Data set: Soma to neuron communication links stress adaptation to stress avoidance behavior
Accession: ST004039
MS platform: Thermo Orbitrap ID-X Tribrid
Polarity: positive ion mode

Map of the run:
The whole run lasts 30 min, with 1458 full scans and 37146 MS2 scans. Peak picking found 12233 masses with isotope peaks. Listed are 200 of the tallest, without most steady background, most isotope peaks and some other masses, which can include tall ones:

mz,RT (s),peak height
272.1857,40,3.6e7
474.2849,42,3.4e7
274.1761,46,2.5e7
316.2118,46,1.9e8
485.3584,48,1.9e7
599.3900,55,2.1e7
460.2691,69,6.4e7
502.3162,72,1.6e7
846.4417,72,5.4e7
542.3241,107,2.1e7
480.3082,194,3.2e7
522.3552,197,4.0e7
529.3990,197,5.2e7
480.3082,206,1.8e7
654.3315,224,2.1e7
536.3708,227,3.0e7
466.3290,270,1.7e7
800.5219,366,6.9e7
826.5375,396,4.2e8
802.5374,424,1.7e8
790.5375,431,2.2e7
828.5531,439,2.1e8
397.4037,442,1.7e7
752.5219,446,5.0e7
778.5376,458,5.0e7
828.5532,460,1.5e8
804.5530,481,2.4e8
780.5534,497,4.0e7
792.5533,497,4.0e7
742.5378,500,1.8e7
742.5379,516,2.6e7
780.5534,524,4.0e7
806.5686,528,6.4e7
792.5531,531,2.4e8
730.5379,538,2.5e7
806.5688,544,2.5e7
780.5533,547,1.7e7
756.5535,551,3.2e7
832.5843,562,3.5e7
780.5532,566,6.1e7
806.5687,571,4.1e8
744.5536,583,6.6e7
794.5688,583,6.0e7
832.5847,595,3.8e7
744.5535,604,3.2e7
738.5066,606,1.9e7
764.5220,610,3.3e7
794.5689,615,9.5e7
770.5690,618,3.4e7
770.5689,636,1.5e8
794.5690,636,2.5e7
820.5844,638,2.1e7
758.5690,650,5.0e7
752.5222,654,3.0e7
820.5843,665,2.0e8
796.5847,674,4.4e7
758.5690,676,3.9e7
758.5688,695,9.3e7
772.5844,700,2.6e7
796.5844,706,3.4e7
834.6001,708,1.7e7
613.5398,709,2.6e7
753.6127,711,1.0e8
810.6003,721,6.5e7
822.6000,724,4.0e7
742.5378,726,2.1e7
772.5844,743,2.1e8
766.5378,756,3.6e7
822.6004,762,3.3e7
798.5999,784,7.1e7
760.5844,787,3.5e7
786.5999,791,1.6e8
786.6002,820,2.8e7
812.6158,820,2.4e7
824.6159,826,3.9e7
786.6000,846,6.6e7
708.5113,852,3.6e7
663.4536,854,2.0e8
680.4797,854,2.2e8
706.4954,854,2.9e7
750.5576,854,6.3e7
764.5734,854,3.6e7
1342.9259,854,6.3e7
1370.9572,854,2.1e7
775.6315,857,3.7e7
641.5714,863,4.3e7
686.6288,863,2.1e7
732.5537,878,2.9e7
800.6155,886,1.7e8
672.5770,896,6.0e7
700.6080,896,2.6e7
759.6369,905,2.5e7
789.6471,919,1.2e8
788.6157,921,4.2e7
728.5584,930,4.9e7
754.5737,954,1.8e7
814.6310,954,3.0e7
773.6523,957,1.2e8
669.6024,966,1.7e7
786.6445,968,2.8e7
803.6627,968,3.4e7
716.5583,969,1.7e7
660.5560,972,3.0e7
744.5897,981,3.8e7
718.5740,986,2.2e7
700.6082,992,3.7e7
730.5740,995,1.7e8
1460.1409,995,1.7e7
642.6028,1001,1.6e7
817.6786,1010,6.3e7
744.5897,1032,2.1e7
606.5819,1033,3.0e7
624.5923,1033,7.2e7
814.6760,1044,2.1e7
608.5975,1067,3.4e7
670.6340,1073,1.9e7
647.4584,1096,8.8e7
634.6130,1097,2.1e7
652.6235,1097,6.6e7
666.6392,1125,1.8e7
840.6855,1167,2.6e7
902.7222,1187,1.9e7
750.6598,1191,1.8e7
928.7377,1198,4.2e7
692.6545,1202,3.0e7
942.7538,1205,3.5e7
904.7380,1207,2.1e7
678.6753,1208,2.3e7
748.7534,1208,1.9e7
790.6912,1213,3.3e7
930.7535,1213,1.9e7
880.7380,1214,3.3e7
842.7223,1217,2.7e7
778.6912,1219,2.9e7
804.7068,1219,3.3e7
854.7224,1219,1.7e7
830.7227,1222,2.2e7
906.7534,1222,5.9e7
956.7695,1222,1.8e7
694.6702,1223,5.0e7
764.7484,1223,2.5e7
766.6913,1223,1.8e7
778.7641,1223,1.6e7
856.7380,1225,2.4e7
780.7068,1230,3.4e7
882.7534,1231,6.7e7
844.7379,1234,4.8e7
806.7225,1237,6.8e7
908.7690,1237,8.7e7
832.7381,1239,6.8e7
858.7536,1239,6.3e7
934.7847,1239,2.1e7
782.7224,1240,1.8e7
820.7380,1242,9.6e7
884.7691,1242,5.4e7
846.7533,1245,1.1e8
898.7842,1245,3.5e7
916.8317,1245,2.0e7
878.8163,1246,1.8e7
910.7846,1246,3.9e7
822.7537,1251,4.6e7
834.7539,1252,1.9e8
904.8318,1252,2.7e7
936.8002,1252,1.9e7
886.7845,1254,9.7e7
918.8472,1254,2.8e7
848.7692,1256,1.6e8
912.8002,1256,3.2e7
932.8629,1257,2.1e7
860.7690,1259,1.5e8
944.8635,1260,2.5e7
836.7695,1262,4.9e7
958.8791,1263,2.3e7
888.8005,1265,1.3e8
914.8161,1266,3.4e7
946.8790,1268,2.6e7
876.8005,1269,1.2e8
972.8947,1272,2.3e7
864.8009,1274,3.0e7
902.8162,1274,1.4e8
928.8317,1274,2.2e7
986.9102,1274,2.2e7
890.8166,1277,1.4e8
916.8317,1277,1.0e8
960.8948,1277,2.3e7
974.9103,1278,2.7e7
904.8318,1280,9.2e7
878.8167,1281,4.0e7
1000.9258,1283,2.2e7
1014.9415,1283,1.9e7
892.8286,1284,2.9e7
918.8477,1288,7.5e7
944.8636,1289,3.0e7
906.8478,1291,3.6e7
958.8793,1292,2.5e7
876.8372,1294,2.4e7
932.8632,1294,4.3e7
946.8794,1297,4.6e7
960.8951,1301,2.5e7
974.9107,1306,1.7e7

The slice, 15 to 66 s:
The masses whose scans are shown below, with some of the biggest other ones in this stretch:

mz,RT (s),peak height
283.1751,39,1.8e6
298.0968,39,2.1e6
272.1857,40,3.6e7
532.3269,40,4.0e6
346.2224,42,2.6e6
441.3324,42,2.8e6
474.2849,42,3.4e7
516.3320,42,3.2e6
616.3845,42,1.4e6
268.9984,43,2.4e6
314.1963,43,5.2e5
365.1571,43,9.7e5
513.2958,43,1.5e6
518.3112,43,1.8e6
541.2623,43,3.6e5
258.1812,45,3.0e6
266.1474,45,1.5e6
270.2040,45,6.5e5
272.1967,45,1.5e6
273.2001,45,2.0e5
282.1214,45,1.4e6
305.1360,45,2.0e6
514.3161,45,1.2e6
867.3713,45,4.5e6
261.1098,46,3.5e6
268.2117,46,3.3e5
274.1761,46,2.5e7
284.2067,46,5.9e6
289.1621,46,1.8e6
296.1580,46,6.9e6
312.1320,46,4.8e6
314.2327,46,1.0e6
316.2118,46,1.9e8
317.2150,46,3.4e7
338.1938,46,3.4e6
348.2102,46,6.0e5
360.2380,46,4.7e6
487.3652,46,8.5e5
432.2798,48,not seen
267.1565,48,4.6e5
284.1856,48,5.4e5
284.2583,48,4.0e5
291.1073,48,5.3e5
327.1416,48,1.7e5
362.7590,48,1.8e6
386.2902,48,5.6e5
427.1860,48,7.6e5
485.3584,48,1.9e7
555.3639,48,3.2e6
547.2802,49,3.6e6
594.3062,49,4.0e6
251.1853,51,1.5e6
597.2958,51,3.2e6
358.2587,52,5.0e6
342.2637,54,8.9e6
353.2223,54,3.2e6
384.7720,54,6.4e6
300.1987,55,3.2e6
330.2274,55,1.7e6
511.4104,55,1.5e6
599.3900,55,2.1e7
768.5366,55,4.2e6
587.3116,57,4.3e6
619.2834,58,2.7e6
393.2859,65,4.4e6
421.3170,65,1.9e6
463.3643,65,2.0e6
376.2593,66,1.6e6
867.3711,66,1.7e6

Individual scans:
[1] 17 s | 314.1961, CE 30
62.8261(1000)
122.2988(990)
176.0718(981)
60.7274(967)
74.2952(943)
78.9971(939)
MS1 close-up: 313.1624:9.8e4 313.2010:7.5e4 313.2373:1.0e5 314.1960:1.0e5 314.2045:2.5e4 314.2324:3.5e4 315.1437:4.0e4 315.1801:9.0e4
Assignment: Best ion formula, uncertain: C16H28NO5+. This ion alone may not settle the call. Some main peaks are unassigned, so the spectrum may be mixed. The spectrum may be mixed.

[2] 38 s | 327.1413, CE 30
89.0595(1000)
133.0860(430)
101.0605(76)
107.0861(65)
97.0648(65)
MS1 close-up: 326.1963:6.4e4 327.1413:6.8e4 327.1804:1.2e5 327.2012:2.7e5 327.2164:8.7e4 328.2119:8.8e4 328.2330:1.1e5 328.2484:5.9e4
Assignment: The ion is C14H24NaO7+. This ion alone may not settle the call. Estimated probability 0.92.
Peak assignments: 133.0860: C6H13O3+; 107.0861: C8H11+; 97.0648: C6H9O+; 89.0595: C4H9O2+

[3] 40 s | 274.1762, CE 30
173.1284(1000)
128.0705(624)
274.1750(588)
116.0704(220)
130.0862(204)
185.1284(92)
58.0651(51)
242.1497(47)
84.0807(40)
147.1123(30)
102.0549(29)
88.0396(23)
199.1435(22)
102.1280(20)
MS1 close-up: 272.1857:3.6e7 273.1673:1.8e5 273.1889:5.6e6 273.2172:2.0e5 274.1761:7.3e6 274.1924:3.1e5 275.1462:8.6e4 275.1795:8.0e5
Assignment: Best ion formula, uncertain: C12H24N3O4+. Estimated probability 0.80.
Peak assignments: 274.1750: C12H24N3O4+ precursor; 242.1497: C11H20N3O3+; 185.1284: C9H17N2O2+; 173.1284: C8H17N2O2+; 130.0862: C6H12NO2+; 128.0705: C6H10NO2+; 116.0704: C5H10NO2+; 84.0807: C5H10N+; 58.0651: C3H8N+

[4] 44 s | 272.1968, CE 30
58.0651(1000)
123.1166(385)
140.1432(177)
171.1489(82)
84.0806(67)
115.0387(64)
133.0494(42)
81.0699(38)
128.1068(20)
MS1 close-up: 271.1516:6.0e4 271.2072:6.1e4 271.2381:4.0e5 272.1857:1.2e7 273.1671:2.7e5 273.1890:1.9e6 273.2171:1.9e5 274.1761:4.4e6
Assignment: Formula candidates: C13H26N3O3+ 0.90. Top candidate: [M+H]+ of C13H25N3O3. If C13H26N3O3+: assigned product ions: 171.1489 C9H19N2O+, 140.1432 C9H18N+, 123.1166 C9H15+, 115.0387 C5H7O3+, 84.0806 C5H10N+, 58.0651 C3H8N+. The spectrum may be mixed.

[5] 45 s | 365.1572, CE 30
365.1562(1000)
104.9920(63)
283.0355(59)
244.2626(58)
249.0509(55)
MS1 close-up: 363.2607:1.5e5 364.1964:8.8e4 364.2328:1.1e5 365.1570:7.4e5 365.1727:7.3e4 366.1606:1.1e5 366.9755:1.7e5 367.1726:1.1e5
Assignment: Best ion formula, uncertain: C14H30KO8+. This ion alone may not settle the call.

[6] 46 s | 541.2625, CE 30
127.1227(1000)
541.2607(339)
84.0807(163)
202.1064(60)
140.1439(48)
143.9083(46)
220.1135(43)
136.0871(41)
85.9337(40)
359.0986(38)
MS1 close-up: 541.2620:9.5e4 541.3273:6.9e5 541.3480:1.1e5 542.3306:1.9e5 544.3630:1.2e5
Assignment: By mass alone: 127.1227 C7H15N2+, 84.0807 C5H10N+. Commonly read as 84.0807 (lysine or pipecolate immonium), though other structures fit. The spectrum may be mixed.

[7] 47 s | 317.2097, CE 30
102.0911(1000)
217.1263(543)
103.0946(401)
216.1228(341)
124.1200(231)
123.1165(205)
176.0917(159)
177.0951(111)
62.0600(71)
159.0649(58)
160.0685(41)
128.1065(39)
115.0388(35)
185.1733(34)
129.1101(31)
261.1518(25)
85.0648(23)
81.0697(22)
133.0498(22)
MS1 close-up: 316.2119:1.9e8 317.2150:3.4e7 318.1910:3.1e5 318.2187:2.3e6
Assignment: By mass alone: 123.1165 C9H15+, 102.0911 C5H12NO+, 62.0600 C2H8NO+. The spectrum may be mixed.

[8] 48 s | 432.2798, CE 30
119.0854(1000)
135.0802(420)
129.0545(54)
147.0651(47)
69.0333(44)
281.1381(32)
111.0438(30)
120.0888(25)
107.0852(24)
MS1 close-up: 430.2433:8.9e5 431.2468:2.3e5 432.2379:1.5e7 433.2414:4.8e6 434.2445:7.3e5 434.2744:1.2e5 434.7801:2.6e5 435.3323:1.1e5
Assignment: Likely Nonaethylene glycol, OCCOCCOCCOCCOCCOCCOCCOCCOCCO (C18H38O10, [M+NH4]+). This scan alone may not settle the call. Estimated probability 0.83.
Possible structures for C18H38O10 [M+NH4]+ (probability): Nonaethylene glycol, OCCOCCOCCOCCOCCOCCOCCOCCOCCO, p=0.83; not listed, p=0.17
Peak assignments: 147.0651: C6H11O4+; 135.0802: C9H11O+; 129.0545: C6H9O3+; 119.0854: C9H11+; 69.0333: C4H5O+

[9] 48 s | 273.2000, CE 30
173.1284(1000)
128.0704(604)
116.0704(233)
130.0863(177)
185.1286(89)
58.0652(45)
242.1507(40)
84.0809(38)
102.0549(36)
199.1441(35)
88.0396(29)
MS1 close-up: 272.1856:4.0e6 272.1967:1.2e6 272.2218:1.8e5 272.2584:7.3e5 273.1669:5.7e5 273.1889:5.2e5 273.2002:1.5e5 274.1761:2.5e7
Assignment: Unknown. The spectrum may be mixed.

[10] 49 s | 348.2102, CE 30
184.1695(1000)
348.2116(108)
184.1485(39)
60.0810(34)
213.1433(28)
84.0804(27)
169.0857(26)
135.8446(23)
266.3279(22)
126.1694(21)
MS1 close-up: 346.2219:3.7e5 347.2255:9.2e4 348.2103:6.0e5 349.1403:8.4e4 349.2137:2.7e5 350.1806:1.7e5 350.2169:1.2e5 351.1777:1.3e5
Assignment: Formula candidates: C19H30N3OS+ 0.25.

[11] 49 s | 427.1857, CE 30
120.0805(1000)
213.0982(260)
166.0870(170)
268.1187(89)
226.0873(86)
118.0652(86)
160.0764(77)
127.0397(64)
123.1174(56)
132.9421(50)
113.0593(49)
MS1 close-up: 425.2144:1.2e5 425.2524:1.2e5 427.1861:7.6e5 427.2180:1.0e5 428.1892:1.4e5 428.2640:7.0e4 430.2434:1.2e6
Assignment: By mass alone: 120.0805 C8H10N+, 118.0652 C8H8N+. Commonly read as 120.0805 (phenylalanine immonium), though other structures fit.

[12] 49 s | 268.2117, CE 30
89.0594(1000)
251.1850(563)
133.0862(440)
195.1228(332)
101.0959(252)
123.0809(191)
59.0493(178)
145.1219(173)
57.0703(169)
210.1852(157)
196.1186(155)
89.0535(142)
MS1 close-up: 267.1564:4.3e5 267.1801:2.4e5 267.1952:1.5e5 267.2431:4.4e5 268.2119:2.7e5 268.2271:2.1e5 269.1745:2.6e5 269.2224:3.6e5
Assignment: Neutral losses: NH3 to 251.1850. By mass alone: 59.0493 C3H7O+. The spectrum may be mixed.

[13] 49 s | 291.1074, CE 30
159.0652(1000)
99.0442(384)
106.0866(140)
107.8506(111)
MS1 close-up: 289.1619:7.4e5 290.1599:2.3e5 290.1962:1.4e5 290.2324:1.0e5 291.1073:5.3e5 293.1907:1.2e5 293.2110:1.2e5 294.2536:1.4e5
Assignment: The ion is C12H19O8+. This scan alone may not settle the call. Estimated probability 0.93.
Peak assignments: 159.0652: C7H11O4+; 99.0442: C5H7O2+

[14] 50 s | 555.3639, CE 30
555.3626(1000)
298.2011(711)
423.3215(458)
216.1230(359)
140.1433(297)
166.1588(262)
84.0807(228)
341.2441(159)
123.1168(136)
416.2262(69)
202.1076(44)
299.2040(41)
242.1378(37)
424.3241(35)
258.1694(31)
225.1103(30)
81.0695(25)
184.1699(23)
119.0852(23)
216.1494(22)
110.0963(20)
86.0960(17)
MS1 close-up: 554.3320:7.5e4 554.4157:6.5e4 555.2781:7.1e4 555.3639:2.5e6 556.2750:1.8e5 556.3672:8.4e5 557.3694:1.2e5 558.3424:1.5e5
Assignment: Likely formula C29H50N2O8 ([M+H]+, ion C29H51N2O8+). This scan alone may not settle the call. Estimated probability 0.83.
Peak assignments: 555.3626: C29H51N2O8+ precursor; 423.3215: C24H43N2O4+; 416.2262: C20H34NO8+; 298.2011: C16H28NO4+; 258.1694: C13H24NO4+; 242.1378: C12H20NO4+; 216.1230: C10H18NO4+; 202.1076: C9H16NO4+; 166.1588: C11H20N+; 140.1433: C9H18N+; 123.1168: C9H15+; 84.0807: C5H10N+

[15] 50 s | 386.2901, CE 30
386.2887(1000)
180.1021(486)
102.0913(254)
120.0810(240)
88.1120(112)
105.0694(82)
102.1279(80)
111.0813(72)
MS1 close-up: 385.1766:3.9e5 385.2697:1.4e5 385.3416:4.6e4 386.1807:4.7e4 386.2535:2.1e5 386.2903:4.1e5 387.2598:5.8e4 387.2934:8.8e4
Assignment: Best ion formula, uncertain: C21H40NO5+. This scan alone may not settle the call. Estimated probability 0.88.
Peak assignments: 386.2887: C21H40NO5+ precursor; 180.1021: C10H14NO2+; 120.0810: C8H10N+; 105.0694: C8H9+; 102.1279: C6H16N+; 102.0913: C5H12NO+; 88.1120: C5H14N+

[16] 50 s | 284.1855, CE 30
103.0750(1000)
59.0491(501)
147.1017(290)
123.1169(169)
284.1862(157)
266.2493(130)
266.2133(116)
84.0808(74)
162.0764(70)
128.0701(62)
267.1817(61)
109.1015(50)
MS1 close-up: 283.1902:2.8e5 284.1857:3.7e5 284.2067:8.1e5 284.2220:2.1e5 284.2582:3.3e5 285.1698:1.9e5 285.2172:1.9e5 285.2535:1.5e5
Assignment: Best ion formula, uncertain: C15H26NO4+. Estimated probability 0.70. The spectrum may be mixed.
Peak assignments: 284.1862: C15H26NO4+ precursor; 162.0764: C6H12NO4+; 147.1017: C7H15O3+; 128.0701: C6H10NO2+; 123.1169: C9H15+; 109.1015: C8H13+; 103.0750: C5H11O2+; 84.0808: C5H10N+; 59.0491: C3H7O+

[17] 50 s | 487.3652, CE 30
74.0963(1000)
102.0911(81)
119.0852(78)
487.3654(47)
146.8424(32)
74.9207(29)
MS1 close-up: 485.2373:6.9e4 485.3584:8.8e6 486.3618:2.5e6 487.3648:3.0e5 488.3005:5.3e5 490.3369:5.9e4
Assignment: Best ion formula, uncertain: C26H49N2O6+. What was isolated is the M+2 isotope of that ion. Estimated probability 0.75.

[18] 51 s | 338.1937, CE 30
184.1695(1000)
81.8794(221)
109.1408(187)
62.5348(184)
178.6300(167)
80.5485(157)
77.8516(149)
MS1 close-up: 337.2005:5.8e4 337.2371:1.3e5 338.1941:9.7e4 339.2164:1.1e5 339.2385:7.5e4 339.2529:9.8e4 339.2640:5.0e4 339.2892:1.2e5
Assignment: The ion is C16H29NNaO5+. This ion alone may not settle the call. Some main peaks are unassigned, so the spectrum may be mixed.

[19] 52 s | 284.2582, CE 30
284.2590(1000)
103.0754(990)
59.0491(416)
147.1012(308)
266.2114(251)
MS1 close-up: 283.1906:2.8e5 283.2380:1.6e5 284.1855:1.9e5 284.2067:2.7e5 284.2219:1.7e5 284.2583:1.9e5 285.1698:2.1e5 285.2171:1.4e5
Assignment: The ion is C17H34NO2+. This scan alone may not settle the call. Estimated probability 0.94. The spectrum may be mixed.
Peak assignments: 284.2590: C17H34NO2+ precursor; 103.0754: C5H11O2+; 59.0491: C3H7O+

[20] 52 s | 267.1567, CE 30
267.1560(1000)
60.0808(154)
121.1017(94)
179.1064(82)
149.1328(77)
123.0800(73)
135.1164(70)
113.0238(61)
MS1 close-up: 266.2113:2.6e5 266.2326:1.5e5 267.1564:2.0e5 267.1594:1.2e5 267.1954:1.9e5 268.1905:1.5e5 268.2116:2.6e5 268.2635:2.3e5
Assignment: Best ion formula, uncertain: C13H24NaO4+. This ion alone may not settle the call. Estimated probability 0.70. The spectrum may be mixed.
Peak assignments: 267.1560: C13H24NaO4+ precursor; 179.1064: C11H15O2+; 149.1328: C11H17+; 135.1164: C10H15+; 123.0800: C8H11O+; 121.1017: C9H13+; 113.0238: C5H5O3+

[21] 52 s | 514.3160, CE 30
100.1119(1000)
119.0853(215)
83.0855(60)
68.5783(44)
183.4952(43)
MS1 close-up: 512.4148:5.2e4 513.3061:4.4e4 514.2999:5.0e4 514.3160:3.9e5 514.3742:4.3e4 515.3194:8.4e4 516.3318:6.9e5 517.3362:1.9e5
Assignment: Best ion formula, uncertain: C30H44NO6+. Estimated probability 0.81.
Peak assignments: 119.0853: C9H11+; 100.1119: C6H14N+; 83.0855: C6H11+

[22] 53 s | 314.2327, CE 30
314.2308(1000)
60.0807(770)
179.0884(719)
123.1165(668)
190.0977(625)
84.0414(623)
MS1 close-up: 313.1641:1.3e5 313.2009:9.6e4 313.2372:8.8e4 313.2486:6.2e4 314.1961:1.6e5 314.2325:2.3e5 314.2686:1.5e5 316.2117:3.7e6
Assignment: Best ion formula, uncertain: C17H32NO4+. This scan alone may not settle the call. The spectrum may be mixed.

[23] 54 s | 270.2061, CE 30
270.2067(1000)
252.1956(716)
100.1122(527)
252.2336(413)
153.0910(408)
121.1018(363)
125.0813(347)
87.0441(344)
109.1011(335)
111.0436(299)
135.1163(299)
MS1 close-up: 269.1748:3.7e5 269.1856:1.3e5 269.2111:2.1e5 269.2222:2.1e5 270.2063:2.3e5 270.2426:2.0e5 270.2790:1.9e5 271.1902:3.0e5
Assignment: Best ion formula, uncertain: C15H28NO3+. Estimated probability 0.88. The spectrum may be mixed.
Peak assignments: 270.2067: C15H28NO3+ precursor; 252.1956: C15H26NO2+; 153.0910: C9H13O2+; 135.1163: C10H15+; 121.1018: C9H13+; 111.0436: C6H7O2+; 109.1011: C8H13+; 100.1122: C6H14N+; 87.0441: C4H7O2+

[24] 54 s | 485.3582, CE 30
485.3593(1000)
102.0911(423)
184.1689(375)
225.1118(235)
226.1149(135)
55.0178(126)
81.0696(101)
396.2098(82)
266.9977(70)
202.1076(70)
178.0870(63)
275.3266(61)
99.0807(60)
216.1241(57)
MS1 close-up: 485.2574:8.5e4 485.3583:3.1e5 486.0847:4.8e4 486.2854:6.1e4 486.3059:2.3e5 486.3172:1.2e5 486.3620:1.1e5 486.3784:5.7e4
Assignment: Likely formula C26H48N2O6 ([M+H]+, ion C26H49N2O6+). Estimated probability 0.84.
Possible structures for C26H48N2O6 [M+H]+ (probability): CC1(C)CC(OC(=O)CCC(=O)OC2CC(C)(C)N(CCO)C(C)(C)C2)CC(C)(C)N1CCO, p=0.18; CCON1C(C)(C)CC(OC(=O)CCC(=O)OC2CC(C)(C)N(OCC)C(C)(C)C2)CC1(C)C, p=0.08; not listed, p=0.74
Peak assignments: 485.3593: C26H49N2O6+ precursor; 225.1118: C12H17O4+; 202.1076: C9H16NO4+; 184.1689: C11H22NO+; 102.0911: C5H12NO+; 99.0807: C6H11O+; 81.0696: C6H9+; 55.0178: C3H3O+

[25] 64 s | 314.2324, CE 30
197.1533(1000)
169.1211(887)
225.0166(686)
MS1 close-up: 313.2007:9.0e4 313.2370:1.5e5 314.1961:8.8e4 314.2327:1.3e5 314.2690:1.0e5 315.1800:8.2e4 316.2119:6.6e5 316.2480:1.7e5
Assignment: The ion is C17H32NO4+. This scan alone may not settle the call. Estimated probability 0.96. The spectrum may be mixed.
Peak assignments: 197.1533: C12H21O2+; 169.1211: C10H17O2+

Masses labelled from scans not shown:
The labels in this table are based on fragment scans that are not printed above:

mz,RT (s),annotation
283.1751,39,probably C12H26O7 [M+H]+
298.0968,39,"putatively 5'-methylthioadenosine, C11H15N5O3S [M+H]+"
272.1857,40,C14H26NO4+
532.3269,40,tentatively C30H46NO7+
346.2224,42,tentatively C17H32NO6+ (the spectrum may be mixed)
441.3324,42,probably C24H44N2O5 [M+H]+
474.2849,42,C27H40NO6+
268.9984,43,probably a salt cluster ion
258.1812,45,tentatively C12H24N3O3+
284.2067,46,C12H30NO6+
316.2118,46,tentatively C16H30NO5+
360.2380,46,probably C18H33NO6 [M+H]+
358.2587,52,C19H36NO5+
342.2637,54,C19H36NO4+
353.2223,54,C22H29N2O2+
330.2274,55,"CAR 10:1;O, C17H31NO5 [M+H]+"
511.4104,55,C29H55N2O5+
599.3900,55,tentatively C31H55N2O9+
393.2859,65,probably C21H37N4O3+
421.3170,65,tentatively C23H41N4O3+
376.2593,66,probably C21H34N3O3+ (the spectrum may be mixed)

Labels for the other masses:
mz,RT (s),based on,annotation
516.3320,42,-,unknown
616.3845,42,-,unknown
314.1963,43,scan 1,tentatively C16H28NO5+ (the spectrum may be mixed)
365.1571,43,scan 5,tentatively C14H30KO8+
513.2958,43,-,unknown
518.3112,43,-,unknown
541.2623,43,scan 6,unknown
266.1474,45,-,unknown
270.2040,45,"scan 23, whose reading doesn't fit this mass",unknown
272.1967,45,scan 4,unknown
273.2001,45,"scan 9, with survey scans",probably an isotope peak of 271.2015
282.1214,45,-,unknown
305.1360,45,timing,probably [M+K]+ of the molecule that gives 284.2067 (C12H26O6)
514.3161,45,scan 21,tentatively C30H44NO6+
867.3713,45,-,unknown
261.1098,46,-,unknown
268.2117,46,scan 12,unknown
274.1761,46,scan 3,"tentatively C12H24N3O4+, which with 296.1580 and 312.1320 fits [M+H]+ of C12H23N3O4"
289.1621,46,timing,probably [M+Na]+ of the molecule that gives 284.2067 (C12H26O6)
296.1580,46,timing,probably [M+Na]+ of the molecule that gives 274.1761 (tentatively C12H23N3O4)
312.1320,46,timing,probably [M+K]+ of the molecule that gives 274.1761 (tentatively C12H23N3O4)
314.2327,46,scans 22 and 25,tentatively C17H32NO4+ (the spectrum may be mixed)
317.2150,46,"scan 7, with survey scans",probably an isotope peak of 316.2118
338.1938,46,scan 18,probably C16H29NNaO5+ (the spectrum may be mixed)
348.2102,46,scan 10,unknown
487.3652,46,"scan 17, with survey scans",probably an isotope peak of 485.3584
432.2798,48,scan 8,"likely Nonaethylene glycol, C18H38O10 [M+NH4]+, usually a lab contaminant (not in the survey scan, so doubtful)"
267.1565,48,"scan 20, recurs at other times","tentatively C13H24NaO4+ (the spectrum may be mixed) (perhaps background, or a peak's tail)"
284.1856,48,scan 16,tentatively C15H26NO4+ (the spectrum may be mixed)
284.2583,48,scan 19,probably C17H34NO2+ (the spectrum may be mixed)
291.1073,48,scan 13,probably C12H19O8+
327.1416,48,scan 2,probably C14H24NaO7+
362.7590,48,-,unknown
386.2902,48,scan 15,tentatively C21H40NO5+
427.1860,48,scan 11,unknown
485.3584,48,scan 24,probably C26H48N2O6 [M+H]+
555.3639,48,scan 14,probably C29H50N2O8 [M+H]+
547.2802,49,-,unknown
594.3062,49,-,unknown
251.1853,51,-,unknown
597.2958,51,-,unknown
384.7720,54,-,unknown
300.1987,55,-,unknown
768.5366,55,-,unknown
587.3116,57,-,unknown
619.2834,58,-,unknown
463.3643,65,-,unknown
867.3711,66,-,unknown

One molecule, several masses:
- At 46 s, 3 masses probably come from one molecule, C12H23N3O4: 274.1761 [M+H]+, 296.1580 [M+Na]+ and 312.1320 [M+K]+.
- At 46 s, 3 masses probably come from one molecule, C12H26O6: 284.2067 [M+NH4]+, 289.1621 [M+Na]+ and 305.1360 [M+K]+.